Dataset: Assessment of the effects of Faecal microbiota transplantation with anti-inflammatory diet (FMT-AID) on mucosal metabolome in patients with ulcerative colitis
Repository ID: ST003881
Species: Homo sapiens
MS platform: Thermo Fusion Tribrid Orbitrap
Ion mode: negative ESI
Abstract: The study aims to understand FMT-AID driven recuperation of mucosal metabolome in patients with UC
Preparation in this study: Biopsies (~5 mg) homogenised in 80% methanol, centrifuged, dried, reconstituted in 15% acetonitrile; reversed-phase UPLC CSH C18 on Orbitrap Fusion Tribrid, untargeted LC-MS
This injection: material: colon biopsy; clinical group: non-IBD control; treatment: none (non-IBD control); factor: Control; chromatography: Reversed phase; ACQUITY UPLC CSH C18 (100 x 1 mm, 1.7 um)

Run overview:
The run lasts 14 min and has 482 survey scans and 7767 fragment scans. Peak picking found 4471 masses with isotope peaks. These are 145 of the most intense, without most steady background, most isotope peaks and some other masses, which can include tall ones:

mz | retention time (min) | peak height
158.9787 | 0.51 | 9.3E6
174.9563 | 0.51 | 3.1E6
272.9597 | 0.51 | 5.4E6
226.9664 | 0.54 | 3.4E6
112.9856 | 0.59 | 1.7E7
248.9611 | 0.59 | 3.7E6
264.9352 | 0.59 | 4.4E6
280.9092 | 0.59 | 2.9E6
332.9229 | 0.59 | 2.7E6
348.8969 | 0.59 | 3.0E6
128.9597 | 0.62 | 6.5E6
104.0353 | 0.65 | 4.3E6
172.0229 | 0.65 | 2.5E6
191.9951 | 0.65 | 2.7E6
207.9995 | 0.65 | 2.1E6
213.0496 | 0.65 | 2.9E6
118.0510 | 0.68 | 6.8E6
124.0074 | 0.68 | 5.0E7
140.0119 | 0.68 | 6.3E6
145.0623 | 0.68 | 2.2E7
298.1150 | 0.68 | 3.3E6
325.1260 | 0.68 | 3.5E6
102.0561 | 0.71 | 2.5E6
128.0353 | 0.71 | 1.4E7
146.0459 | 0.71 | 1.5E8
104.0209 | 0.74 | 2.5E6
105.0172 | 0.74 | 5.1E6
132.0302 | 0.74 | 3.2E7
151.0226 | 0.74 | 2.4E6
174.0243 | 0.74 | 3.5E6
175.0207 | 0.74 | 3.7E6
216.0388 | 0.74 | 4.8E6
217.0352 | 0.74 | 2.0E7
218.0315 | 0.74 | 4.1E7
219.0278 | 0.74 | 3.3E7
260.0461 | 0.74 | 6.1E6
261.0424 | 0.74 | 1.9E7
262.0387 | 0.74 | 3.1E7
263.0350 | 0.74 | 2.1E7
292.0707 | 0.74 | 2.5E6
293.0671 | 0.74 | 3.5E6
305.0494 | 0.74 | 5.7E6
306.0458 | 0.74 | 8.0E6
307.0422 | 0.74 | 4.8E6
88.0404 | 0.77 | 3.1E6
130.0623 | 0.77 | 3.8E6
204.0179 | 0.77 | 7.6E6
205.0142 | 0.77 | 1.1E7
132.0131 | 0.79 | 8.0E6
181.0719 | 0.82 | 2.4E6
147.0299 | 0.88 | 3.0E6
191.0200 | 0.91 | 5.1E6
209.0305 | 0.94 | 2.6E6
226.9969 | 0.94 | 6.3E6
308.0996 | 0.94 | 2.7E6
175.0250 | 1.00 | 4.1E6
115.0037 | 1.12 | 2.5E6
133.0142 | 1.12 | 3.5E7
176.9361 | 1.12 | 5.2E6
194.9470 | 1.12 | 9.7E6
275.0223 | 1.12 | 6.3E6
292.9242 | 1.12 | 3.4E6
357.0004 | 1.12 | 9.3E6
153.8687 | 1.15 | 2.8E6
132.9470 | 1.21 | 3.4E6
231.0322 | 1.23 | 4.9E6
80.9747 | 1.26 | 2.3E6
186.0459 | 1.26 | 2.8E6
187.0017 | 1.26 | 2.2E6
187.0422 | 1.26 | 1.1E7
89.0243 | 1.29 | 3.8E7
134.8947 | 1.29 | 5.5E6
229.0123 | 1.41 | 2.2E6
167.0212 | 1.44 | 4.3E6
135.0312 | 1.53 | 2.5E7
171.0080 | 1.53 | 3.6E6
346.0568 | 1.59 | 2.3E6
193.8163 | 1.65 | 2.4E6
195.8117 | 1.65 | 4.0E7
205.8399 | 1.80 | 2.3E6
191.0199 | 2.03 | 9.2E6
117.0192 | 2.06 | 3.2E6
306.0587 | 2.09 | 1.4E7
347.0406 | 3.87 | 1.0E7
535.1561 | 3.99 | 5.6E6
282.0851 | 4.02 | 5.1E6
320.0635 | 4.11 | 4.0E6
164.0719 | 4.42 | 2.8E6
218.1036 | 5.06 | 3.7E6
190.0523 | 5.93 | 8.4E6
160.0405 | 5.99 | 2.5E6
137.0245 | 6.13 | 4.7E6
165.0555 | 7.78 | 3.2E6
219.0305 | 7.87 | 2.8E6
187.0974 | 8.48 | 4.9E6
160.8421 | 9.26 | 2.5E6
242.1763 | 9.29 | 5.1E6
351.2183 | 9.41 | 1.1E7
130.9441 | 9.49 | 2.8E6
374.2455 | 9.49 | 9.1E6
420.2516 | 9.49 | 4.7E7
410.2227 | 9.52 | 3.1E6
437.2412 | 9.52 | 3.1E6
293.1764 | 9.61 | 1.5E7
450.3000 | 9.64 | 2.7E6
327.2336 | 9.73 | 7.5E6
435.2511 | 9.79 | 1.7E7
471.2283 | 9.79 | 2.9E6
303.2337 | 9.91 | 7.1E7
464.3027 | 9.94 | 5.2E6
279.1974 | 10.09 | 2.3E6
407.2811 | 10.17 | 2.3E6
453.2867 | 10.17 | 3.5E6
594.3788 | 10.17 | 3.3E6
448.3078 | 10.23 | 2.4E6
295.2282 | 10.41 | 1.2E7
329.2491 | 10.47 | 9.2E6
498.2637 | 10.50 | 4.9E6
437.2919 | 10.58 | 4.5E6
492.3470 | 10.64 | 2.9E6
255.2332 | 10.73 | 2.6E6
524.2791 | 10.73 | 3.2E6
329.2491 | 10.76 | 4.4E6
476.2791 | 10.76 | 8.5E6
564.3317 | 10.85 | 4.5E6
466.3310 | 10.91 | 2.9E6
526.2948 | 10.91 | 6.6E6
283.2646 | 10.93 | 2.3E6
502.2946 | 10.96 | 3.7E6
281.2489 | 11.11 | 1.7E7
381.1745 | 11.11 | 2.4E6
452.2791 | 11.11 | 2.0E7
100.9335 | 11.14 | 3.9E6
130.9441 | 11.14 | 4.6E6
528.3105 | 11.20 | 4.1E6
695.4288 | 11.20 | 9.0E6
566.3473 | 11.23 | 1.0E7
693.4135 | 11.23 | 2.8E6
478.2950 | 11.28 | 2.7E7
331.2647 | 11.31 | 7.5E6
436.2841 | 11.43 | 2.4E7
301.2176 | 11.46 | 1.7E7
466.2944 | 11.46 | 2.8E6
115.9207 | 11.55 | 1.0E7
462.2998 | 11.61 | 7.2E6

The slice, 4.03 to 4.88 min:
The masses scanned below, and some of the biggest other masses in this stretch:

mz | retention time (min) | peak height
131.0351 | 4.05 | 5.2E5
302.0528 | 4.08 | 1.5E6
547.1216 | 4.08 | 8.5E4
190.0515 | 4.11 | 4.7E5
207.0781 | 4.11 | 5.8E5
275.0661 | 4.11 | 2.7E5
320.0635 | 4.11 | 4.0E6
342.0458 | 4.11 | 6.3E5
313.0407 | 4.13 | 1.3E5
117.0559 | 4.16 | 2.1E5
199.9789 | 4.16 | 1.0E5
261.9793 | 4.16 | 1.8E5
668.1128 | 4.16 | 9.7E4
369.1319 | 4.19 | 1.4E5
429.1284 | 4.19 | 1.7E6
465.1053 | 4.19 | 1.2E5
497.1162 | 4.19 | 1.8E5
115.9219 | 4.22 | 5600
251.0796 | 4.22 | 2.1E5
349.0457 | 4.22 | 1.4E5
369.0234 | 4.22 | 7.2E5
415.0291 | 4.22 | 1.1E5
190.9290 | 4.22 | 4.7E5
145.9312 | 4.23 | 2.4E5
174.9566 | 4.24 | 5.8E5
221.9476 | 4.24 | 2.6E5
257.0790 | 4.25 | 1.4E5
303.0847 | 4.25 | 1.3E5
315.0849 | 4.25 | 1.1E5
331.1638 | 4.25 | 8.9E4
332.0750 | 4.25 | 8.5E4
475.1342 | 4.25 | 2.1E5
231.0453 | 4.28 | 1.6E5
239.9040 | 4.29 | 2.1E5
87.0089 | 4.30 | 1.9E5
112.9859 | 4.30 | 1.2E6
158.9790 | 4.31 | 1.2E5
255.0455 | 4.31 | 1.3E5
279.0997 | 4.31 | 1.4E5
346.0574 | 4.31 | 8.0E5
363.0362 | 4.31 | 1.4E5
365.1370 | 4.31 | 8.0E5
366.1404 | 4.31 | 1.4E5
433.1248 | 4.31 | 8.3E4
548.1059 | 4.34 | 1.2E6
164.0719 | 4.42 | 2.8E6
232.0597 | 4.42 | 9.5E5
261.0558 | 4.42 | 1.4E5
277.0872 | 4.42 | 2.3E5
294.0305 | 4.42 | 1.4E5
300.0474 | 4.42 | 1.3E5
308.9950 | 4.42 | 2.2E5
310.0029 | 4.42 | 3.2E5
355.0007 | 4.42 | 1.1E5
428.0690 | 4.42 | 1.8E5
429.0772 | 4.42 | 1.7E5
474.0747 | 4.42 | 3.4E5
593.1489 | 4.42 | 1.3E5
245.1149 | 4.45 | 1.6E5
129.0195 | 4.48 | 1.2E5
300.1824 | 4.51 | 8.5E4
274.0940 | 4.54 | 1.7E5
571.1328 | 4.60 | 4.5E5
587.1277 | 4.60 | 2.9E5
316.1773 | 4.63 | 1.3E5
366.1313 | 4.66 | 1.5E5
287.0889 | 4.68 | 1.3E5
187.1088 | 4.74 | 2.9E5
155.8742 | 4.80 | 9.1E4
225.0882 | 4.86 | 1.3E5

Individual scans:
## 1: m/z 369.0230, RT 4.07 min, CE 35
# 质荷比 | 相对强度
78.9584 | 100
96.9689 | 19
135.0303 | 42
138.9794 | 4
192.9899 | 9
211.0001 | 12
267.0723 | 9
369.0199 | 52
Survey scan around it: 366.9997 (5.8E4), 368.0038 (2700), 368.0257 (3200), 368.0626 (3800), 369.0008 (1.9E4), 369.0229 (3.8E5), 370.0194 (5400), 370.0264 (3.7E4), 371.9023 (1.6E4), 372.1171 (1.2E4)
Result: [M+Na-2H]- of C10H13N4O8P, probably Inosine-5'-monophosphate, O=c1nc[nH]c2c1ncn2C1OC(COP(=O)(O)O)C(O)C1O. (p = 0.84). Likely class: Purine nucleotides. Another ion of the same compound would help confirm this.
Assigned peaks:
- 369.0199: C10H11N4NaO8P- (precursor)
- 267.0723: C10H11N4O5- from *OCC1OC(n2cnc3c(=O)nc[nH]c32)C(O)C1O
- 211.0001: C5H8O7P- from *C1OC(COP(=O)(O)O)C(O)C1O
- 138.9794: C2H4O5P-
- 96.9689: H2O4P- dihydrogen phosphate
- 78.9584: O3P- metaphosphate

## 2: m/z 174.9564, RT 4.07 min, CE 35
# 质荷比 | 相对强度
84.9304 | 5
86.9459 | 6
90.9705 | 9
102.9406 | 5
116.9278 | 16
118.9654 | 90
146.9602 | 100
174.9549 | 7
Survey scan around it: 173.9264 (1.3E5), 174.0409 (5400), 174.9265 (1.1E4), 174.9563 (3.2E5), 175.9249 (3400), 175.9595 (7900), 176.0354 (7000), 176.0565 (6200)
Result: Likely calcium adduct ion: CaC3H3O6-. (p = 0.89)

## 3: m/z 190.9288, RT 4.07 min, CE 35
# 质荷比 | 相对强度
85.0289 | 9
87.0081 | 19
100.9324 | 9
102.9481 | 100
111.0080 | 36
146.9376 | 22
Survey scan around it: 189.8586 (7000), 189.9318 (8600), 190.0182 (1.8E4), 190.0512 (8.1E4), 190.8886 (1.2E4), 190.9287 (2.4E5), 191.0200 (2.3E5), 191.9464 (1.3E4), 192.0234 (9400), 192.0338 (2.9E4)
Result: Likely inorganic or metal-containing ion. (p = 0.80) The spectrum may be mixed.

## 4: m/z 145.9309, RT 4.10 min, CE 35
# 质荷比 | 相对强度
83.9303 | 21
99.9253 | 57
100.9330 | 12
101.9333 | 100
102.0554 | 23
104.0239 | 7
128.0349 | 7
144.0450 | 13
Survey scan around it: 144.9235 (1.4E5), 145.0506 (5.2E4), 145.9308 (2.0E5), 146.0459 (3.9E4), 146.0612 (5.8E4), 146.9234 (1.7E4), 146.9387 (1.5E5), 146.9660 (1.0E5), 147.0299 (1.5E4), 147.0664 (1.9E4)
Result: Likely inorganic or metal-containing ion. (p = 0.80)

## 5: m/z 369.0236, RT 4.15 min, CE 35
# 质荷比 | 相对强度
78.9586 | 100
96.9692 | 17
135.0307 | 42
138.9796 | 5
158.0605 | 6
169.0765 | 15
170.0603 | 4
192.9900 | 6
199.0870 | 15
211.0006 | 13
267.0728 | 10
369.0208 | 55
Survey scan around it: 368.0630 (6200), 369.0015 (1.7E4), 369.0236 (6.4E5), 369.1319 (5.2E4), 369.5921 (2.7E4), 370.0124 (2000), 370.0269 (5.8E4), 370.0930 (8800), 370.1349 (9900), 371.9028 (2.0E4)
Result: [M+Na-2H]- of C10H13N4O8P, probably Inosine-5'-monophosphate, O=c1nc[nH]c2c1ncn2C1OC(COP(=O)(O)O)C(O)C1O. Another ion of the same compound would help confirm this. (p = 0.77).
Assigned peaks:
- 369.0208: C10H11N4NaO8P- (precursor)
- 267.0728: C10H11N4O5- from *OCC1OC(n2cnc3c(=O)nc[nH]c32)C(O)C1O
- 138.9796: C2H4O5P-
- 96.9692: H2O4P- dihydrogen phosphate
- 78.9586: O3P- metaphosphate

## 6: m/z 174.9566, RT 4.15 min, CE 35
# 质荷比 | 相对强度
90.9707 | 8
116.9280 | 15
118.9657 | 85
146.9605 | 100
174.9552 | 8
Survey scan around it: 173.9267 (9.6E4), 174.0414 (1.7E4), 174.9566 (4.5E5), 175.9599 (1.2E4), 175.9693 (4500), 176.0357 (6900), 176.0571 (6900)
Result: Likely calcium adduct ion: CaC3H3O6-. (p = 0.89)

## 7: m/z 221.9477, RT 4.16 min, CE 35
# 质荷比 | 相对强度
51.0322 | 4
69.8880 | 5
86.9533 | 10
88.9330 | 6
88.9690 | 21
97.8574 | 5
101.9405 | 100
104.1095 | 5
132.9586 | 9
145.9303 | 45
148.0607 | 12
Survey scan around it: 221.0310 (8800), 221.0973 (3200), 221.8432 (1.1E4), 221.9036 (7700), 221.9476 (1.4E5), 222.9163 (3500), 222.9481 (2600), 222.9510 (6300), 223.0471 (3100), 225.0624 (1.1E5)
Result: Likely inorganic or metal-containing ion. (p = 0.80)

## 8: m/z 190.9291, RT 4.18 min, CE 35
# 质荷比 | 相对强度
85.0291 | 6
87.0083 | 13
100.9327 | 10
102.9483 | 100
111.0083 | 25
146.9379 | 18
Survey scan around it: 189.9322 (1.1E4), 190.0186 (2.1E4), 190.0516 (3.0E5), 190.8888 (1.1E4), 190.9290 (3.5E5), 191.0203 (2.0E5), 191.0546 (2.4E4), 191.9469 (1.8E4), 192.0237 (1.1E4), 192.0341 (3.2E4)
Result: Likely inorganic or metal-containing ion. (p = 0.80)

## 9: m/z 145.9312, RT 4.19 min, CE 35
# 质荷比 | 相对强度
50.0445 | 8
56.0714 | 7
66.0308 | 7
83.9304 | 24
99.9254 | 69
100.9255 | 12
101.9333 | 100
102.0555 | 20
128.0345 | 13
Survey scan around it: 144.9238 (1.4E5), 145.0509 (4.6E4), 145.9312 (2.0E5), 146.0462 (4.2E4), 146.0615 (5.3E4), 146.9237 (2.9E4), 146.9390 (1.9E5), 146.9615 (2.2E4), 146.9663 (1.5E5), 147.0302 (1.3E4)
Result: Likely inorganic or metal-containing ion. (p = 0.80)

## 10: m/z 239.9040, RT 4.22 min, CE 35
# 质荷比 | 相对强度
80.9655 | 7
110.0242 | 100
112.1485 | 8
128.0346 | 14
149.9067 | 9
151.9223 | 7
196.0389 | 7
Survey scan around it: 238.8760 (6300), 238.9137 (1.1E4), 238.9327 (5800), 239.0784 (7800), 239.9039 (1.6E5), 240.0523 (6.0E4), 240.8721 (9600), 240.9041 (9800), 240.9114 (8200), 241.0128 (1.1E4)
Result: Formula: undetermined. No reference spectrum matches.

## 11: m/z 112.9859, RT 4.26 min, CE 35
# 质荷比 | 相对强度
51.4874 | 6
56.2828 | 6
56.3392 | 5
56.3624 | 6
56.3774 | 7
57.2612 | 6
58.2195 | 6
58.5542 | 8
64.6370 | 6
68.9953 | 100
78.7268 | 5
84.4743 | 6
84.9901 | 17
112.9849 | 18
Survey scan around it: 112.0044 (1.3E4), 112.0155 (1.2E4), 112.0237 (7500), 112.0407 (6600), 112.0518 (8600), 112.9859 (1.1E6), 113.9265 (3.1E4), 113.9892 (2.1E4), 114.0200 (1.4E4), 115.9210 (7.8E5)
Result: [M-H]- of C2HF3O2, probably Trifluoroacetic acid, O=C(O)C(F)(F)F. (p = 0.81).
Assigned peaks:
- 112.9849: C2F3O2- (precursor)
- 84.9901: CF3O- (loss of CO)
- 68.9953: CF3- (loss of CO2)
Candidates for C2HF3O2 [M-H]-, with the chance of each:
- Trifluoroacetic acid, O=C(O)C(F)(F)F (81%)
- none of these (19%)

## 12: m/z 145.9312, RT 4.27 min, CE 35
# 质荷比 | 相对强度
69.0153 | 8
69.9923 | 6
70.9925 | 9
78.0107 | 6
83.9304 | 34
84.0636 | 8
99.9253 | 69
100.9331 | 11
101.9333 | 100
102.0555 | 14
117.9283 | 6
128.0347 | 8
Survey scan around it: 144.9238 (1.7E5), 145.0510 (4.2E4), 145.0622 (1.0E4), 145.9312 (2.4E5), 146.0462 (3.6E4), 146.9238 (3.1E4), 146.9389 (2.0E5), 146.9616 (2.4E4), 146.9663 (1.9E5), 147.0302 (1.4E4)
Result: Likely inorganic or metal-containing ion. (p = 0.80)

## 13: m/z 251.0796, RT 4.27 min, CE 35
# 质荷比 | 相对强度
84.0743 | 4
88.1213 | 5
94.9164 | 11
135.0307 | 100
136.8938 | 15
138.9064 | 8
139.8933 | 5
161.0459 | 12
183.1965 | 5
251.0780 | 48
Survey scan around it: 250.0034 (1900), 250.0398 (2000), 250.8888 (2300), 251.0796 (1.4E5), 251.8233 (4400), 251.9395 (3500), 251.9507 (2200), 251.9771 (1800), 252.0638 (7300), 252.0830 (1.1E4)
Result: Tentatively Deoxyinosine, O=c1[nH]cnc2c1ncn2C1CC(O)C(CO)O1 (C10H12N4O4, [M-H]-). (p = 0.59).
Assigned peaks:
- 251.0780: C10H11N4O4- (precursor)
- 161.0459: C7H5N4O- (loss of C3H6O3)
- 135.0307: C5H3N4O- (loss of C5H8O3)
Candidates for C10H12N4O4 [M-H]-, with the chance of each:
- Deoxyinosine, O=c1[nH]cnc2c1ncn2C1CC(O)C(CO)O1 (59%)
- none of these (41%)

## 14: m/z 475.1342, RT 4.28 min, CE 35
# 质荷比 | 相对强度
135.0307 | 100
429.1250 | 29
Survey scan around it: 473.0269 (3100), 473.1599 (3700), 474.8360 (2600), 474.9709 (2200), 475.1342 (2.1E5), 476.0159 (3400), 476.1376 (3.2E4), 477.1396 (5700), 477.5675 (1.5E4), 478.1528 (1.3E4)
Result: Composition C17H23N4O12-; not identified further. (p = 0.99). Likely class: Purine nucleosides.
Assigned peaks:
- 429.1250: C16H21N4O10- (loss of CH2O2)
- 135.0307: C5H3N4O-

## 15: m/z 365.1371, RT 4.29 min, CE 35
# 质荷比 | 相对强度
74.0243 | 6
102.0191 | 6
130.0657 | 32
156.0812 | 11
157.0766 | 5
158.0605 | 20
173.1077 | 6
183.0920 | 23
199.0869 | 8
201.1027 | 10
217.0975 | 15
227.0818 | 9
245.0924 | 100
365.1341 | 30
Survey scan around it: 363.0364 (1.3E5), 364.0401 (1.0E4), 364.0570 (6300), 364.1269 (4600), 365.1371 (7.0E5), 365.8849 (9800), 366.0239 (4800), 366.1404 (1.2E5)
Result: [M-H]- of C17H22N2O7; a weak lead is Tryptophan 2-C-mannoside, NC(Cc1c(C2OC(CO)C(O)C(O)C2O)[nH]c2ccccc12)C(=O)O or something close to it. (p = 0.67).
Assigned peaks:
- 365.1341: C17H21N2O7- (precursor)
- 245.0924: C13H13N2O3- (loss of C4H8O4)
- 227.0818: C13H11N2O2- (loss of C4H10O5)
- 217.0975: C12H13N2O2- (loss of C5H8O5)
- 201.1027: C12H13N2O- (loss of C5H8O6)
- 199.0869: C12H11N2O- (loss of C5H10O6)
- 183.0920: C12H11N2- (loss of C5H10O7)
- 173.1077: C11H13N2- (loss of C6H8O7)
- 158.0605: C10H8NO-
- 157.0766: C10H9N2-
- 156.0812: C11H10N-
- 130.0657: C9H8N-
- 102.0191: C3H4NO3-
- 74.0243: C2H4NO2-
Candidates for C17H22N2O7 [M-H]-, with the chance of each:
- Tryptophan 2-C-mannoside, NC(Cc1c(C2OC(CO)C(O)C(O)C2O)[nH]c2ccccc12)C(=O)O (38%)
- O=C(O)C1Cc2c([nH]c3ccccc23)C(C(O)C(O)C(O)C(O)CO)N1 (13%)
- none of these (49%)

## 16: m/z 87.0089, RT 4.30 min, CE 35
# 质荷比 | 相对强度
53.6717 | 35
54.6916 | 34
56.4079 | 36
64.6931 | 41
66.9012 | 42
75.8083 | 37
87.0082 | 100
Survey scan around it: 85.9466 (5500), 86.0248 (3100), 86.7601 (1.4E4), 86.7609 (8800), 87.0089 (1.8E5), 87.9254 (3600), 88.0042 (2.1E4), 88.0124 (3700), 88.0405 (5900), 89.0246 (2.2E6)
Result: Best ion formula, uncertain: C3H3O3-. May be an in-source fragment. Some main peaks are unassigned, so the spectrum may be mixed.

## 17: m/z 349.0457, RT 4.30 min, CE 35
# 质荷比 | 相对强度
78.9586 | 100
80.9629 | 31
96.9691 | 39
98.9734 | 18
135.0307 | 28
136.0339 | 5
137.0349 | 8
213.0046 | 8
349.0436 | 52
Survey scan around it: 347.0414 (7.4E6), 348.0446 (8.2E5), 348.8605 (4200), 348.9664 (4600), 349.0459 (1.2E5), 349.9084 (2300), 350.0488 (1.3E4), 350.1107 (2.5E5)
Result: Likely inorganic or metal-containing ion. (p = 0.80)

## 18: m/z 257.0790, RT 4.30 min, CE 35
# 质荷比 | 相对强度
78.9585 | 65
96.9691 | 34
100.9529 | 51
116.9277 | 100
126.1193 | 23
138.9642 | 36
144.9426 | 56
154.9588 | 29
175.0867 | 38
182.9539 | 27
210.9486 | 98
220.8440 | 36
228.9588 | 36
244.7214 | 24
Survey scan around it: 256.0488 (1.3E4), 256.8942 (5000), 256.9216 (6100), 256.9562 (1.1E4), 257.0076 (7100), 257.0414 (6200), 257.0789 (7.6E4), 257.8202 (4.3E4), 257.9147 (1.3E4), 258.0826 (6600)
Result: Composition C10H13N2O6-; not identified further. A better scan would help confirm this. Some main peaks are unassigned, so the spectrum may be mixed. The spectrum may be mixed.

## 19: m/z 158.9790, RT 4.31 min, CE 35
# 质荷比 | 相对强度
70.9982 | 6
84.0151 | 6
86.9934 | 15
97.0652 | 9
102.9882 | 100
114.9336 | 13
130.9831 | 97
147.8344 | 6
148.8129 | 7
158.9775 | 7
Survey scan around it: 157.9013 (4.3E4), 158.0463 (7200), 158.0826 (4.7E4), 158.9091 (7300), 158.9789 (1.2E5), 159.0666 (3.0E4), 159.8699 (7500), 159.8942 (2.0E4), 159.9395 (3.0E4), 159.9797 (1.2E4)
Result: Likely magnesium adduct ion: MgC3H3O6-. (p = 0.86)

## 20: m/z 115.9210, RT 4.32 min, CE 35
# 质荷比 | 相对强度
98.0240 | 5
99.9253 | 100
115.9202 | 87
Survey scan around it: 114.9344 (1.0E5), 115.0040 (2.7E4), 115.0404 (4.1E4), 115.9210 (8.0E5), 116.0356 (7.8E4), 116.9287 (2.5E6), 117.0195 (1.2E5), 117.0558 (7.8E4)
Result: Likely inorganic or metal-containing ion. (p = 0.65)

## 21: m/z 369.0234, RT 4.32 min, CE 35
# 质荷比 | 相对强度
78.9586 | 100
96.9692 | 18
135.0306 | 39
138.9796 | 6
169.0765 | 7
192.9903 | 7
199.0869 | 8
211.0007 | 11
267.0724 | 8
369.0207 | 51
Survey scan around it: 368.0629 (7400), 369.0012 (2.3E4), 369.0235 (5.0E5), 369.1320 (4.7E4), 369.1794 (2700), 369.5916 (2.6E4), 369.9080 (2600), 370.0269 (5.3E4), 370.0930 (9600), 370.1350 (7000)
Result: [M+Na-2H]- of C10H13N4O8P, probably Inosine-5'-monophosphate, O=c1nc[nH]c2c1ncn2C1OC(COP(=O)(O)O)C(O)C1O. Another ion of the same compound would help confirm this. (p = 0.75).
Assigned peaks:
- 369.0207: C10H11N4NaO8P- (precursor)
- 267.0724: C10H11N4O5- from *OCC1OC(n2cnc3c(=O)nc[nH]c32)C(O)C1O
- 138.9796: C2H4O5P-
- 96.9692: H2O4P- dihydrogen phosphate
- 78.9586: O3P- metaphosphate

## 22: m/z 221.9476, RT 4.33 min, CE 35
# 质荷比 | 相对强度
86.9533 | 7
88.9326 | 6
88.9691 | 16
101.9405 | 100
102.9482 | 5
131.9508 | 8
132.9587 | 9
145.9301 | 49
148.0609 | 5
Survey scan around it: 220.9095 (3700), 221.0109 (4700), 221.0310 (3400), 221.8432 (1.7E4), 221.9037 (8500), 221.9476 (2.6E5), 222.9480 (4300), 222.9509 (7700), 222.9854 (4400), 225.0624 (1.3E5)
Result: Likely inorganic or metal-containing ion. (p = 0.80)

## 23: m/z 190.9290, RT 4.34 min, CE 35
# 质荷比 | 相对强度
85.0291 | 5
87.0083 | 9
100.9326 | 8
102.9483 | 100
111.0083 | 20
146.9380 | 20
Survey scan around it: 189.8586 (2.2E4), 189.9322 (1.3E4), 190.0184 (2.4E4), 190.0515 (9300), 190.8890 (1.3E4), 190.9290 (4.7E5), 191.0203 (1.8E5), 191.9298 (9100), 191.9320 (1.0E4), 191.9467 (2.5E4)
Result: Likely inorganic or metal-containing ion. (p = 0.80)

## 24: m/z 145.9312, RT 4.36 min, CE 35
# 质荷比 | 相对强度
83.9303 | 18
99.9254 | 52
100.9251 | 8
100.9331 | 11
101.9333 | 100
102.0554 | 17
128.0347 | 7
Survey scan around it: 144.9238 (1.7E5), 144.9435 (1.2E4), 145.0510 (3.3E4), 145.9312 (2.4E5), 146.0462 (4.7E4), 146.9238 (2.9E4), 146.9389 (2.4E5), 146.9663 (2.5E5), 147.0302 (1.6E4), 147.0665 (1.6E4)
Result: Likely inorganic or metal-containing ion. (p = 0.80)

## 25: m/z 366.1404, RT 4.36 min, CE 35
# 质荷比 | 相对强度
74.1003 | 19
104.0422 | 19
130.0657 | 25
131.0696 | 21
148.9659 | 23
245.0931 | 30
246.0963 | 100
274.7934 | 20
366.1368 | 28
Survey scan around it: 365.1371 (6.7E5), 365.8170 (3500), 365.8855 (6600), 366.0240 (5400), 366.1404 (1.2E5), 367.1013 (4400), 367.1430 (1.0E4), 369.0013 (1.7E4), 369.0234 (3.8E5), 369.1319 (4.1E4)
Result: Best ion formula, uncertain: C17H21N2O7-. What was isolated is the M+1 isotope of that ion.

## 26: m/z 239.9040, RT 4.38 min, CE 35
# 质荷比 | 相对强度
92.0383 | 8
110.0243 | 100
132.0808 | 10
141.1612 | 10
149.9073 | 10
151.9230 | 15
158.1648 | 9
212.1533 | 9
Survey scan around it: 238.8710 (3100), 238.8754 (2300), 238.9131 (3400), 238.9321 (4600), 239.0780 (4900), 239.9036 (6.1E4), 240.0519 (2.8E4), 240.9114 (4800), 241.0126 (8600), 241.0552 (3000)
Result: Likely inorganic or metal-containing ion. A better scan would help confirm this. (p = 0.78)

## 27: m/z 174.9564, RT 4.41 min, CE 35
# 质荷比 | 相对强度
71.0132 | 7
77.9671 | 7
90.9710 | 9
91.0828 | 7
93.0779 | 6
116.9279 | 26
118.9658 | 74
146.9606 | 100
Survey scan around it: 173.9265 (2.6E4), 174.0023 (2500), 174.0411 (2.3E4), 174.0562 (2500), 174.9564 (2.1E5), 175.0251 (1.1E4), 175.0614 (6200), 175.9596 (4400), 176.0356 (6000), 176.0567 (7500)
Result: Likely calcium adduct ion: CaC3H3O6-. (p = 0.89)

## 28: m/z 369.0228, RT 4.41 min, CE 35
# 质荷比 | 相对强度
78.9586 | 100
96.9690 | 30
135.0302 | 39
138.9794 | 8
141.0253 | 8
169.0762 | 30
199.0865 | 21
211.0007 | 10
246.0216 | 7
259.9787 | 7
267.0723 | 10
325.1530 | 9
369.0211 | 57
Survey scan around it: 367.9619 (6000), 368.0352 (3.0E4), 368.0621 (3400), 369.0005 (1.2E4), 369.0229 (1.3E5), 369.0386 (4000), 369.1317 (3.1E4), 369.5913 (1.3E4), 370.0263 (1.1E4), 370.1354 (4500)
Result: [M+Na-2H]- of C10H13N4O8P, probably Inosine-5'-monophosphate, O=c1nc[nH]c2c1ncn2C1OC(COP(=O)(O)O)C(O)C1O. (p = 0.84). Likely class: Purine nucleotides. Another ion of the same compound would help confirm this.
Assigned peaks:
- 369.0211: C10H11N4NaO8P- (precursor)
- 267.0723: C10H11N4O5- from *OCC1OC(n2cnc3c(=O)nc[nH]c32)C(O)C1O
- 138.9794: C2H4O5P-
- 96.9690: H2O4P- dihydrogen phosphate
- 78.9586: O3P- metaphosphate

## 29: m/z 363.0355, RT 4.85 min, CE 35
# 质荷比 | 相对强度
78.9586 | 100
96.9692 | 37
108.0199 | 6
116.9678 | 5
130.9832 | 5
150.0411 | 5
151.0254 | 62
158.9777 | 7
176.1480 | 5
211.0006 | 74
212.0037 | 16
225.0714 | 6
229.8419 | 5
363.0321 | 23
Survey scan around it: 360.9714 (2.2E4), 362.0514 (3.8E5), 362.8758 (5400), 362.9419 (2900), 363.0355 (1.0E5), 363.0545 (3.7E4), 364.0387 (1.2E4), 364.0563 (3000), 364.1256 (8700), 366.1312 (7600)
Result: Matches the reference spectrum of Xanthosine 5'-monophosphate. Formula C10H13N4O9P, ion [M-H]-, structure O=c1[nH]c(=O)c2ncn(C3OC(COP(=O)(O)O)C(O)C3O)c2[nH]1. (Purine nucleotides).
Assigned peaks:
- 363.0321: C10H12N4O9P- (precursor)
- 151.0254: C5H3N4O2- from *n1cnc2c(=O)[nH]c(=O)[nH]c21
- 108.0199: C4H2N3O-
- 96.9692: H2O4P- dihydrogen phosphate
- 78.9586: O3P- metaphosphate

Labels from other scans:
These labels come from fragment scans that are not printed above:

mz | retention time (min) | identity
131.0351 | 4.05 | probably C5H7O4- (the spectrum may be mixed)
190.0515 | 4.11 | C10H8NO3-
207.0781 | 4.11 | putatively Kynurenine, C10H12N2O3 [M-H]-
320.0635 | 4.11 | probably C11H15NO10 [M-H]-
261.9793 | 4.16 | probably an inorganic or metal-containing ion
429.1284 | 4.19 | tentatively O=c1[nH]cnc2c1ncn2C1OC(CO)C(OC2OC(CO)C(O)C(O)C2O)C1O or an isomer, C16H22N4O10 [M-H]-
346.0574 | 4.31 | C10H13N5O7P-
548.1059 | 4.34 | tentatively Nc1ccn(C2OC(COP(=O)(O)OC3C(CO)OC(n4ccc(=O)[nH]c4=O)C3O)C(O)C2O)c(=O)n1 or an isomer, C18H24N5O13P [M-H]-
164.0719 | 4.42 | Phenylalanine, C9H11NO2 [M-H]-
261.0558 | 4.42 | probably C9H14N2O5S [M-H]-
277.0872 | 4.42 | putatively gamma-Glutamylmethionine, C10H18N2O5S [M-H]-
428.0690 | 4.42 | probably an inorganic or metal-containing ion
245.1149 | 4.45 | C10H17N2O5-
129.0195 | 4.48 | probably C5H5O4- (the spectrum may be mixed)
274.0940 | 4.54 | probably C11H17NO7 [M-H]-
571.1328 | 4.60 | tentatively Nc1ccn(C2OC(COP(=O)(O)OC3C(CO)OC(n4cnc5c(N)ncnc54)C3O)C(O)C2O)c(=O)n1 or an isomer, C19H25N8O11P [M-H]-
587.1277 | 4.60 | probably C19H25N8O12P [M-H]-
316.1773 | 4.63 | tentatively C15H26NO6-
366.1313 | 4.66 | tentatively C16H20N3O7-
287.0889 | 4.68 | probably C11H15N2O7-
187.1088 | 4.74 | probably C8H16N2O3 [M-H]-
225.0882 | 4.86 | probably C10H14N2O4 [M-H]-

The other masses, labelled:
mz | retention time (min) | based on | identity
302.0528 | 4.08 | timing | probably [M-H-H2O]- of the molecule that gives 320.0635 (C11H15NO10)
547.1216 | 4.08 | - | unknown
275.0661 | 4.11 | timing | probably [M-H+HCOONa]- of the molecule that gives 207.0781 (putatively Kynurenine)
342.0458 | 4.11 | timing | probably [M+Na-2H]- of the molecule that gives 320.0635 (C11H15NO10)
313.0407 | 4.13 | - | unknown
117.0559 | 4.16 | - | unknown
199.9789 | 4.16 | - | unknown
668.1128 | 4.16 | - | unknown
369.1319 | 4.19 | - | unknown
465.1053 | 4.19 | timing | probably [M+Cl]- of the molecule that gives 429.1284 (C16H22N4O10)
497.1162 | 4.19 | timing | probably [M-H+HCOONa]- of the molecule that gives 429.1284 (C16H22N4O10)
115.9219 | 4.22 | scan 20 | probably an inorganic or metal-containing ion
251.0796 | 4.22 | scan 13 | tentatively Deoxyinosine, C10H12N4O4 [M-H]-
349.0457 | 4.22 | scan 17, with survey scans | probably an isotope peak of 348.0445
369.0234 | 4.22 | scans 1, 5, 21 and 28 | likely Inosine-5'-monophosphate, C10H13N4O8P [M+Na-2H]-
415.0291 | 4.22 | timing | probably [M-H+HCOONa]- of the molecule that gives 369.0234 (likely Inosine-5'-monophosphate)
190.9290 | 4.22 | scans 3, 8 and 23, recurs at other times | probably an inorganic or metal-containing ion (perhaps background, or a peak's tail)
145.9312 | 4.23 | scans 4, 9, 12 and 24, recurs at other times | probably an inorganic or metal-containing ion (perhaps background, or a peak's tail)
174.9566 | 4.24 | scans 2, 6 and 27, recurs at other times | probably a calcium adduct ion (perhaps background, or a peak's tail)
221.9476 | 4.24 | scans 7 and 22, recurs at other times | probably an inorganic or metal-containing ion (perhaps background, or a peak's tail)
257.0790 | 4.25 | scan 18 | probably C10H13N2O6- (the spectrum may be mixed)
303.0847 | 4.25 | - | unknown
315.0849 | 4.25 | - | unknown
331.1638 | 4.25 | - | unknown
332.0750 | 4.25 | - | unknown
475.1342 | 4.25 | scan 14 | C17H23N4O12-
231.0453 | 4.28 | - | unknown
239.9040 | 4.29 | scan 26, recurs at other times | probably an inorganic or metal-containing ion (perhaps background, or a peak's tail)
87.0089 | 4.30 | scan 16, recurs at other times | tentatively C3H3O3- (the spectrum may be mixed) (perhaps background, or a peak's tail)
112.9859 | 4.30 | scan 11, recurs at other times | likely Trifluoroacetic acid, C2HF3O2 [M-H]-, usually a lab contaminant (perhaps background, or a peak's tail)
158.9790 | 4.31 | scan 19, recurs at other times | probably a magnesium adduct ion (perhaps background, or a peak's tail)
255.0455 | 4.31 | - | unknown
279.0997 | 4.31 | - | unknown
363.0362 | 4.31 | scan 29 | putatively Xanthosine 5'-monophosphate, C10H13N4O9P [M-H]-
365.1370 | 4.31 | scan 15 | tentatively Tryptophan 2-C-mannoside or an isomer, C17H22N2O7 [M-H]-
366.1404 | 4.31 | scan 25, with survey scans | probably an isotope peak of 365.1370
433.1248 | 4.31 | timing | probably [M-H+HCOONa]- of the molecule that gives 365.1370 (tentatively Tryptophan 2-C-mannoside or an isomer)
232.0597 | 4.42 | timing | probably [M-H+HCOONa]- of the molecule that gives 164.0719 (Phenylalanine)
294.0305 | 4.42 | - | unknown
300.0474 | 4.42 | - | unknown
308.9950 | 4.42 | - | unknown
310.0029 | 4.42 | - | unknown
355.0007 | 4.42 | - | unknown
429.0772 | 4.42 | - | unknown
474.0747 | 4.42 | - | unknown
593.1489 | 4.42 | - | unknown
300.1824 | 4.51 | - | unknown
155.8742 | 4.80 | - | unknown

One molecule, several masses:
- At 4.11 min, 2 masses probably come from one molecule, putatively Kynurenine (C10H12N2O3): 207.0781 [M-H]- and 275.0661 [M-H+HCOONa]-.
- At 4.11 min, 3 masses probably come from one molecule, C11H15NO10: 320.0635 [M-H]-, 342.0458 [M+Na-2H]- and 302.0528 [M-H-H2O]-.
- At 4.19 min, 3 masses probably come from one molecule, tentatively O=c1[nH]cnc2c1ncn2C1OC(CO)C(OC2OC(CO)C(O)C(O)C2O)C1O or an isomer (C16H22N4O10): 429.1284 [M-H]-, 465.1053 [M+Cl]- and 497.1162 [M-H+HCOONa]-.
- At 4.22 min, 2 masses probably come from one molecule, likely Inosine-5'-monophosphate (C10H13N4O8P): 369.0234 [M+Na-2H]- and 415.0291 [M-H+HCOONa]-.
- At 4.31 min, 2 masses probably come from one molecule, tentatively Tryptophan 2-C-mannoside or an isomer (C17H22N2O7): 365.1370 [M-H]- and 433.1248 [M-H+HCOONa]-.
- At 4.42 min, 2 masses probably come from one molecule, Phenylalanine (C9H11NO2): 164.0719 [M-H]- and 232.0597 [M-H+HCOONa]-.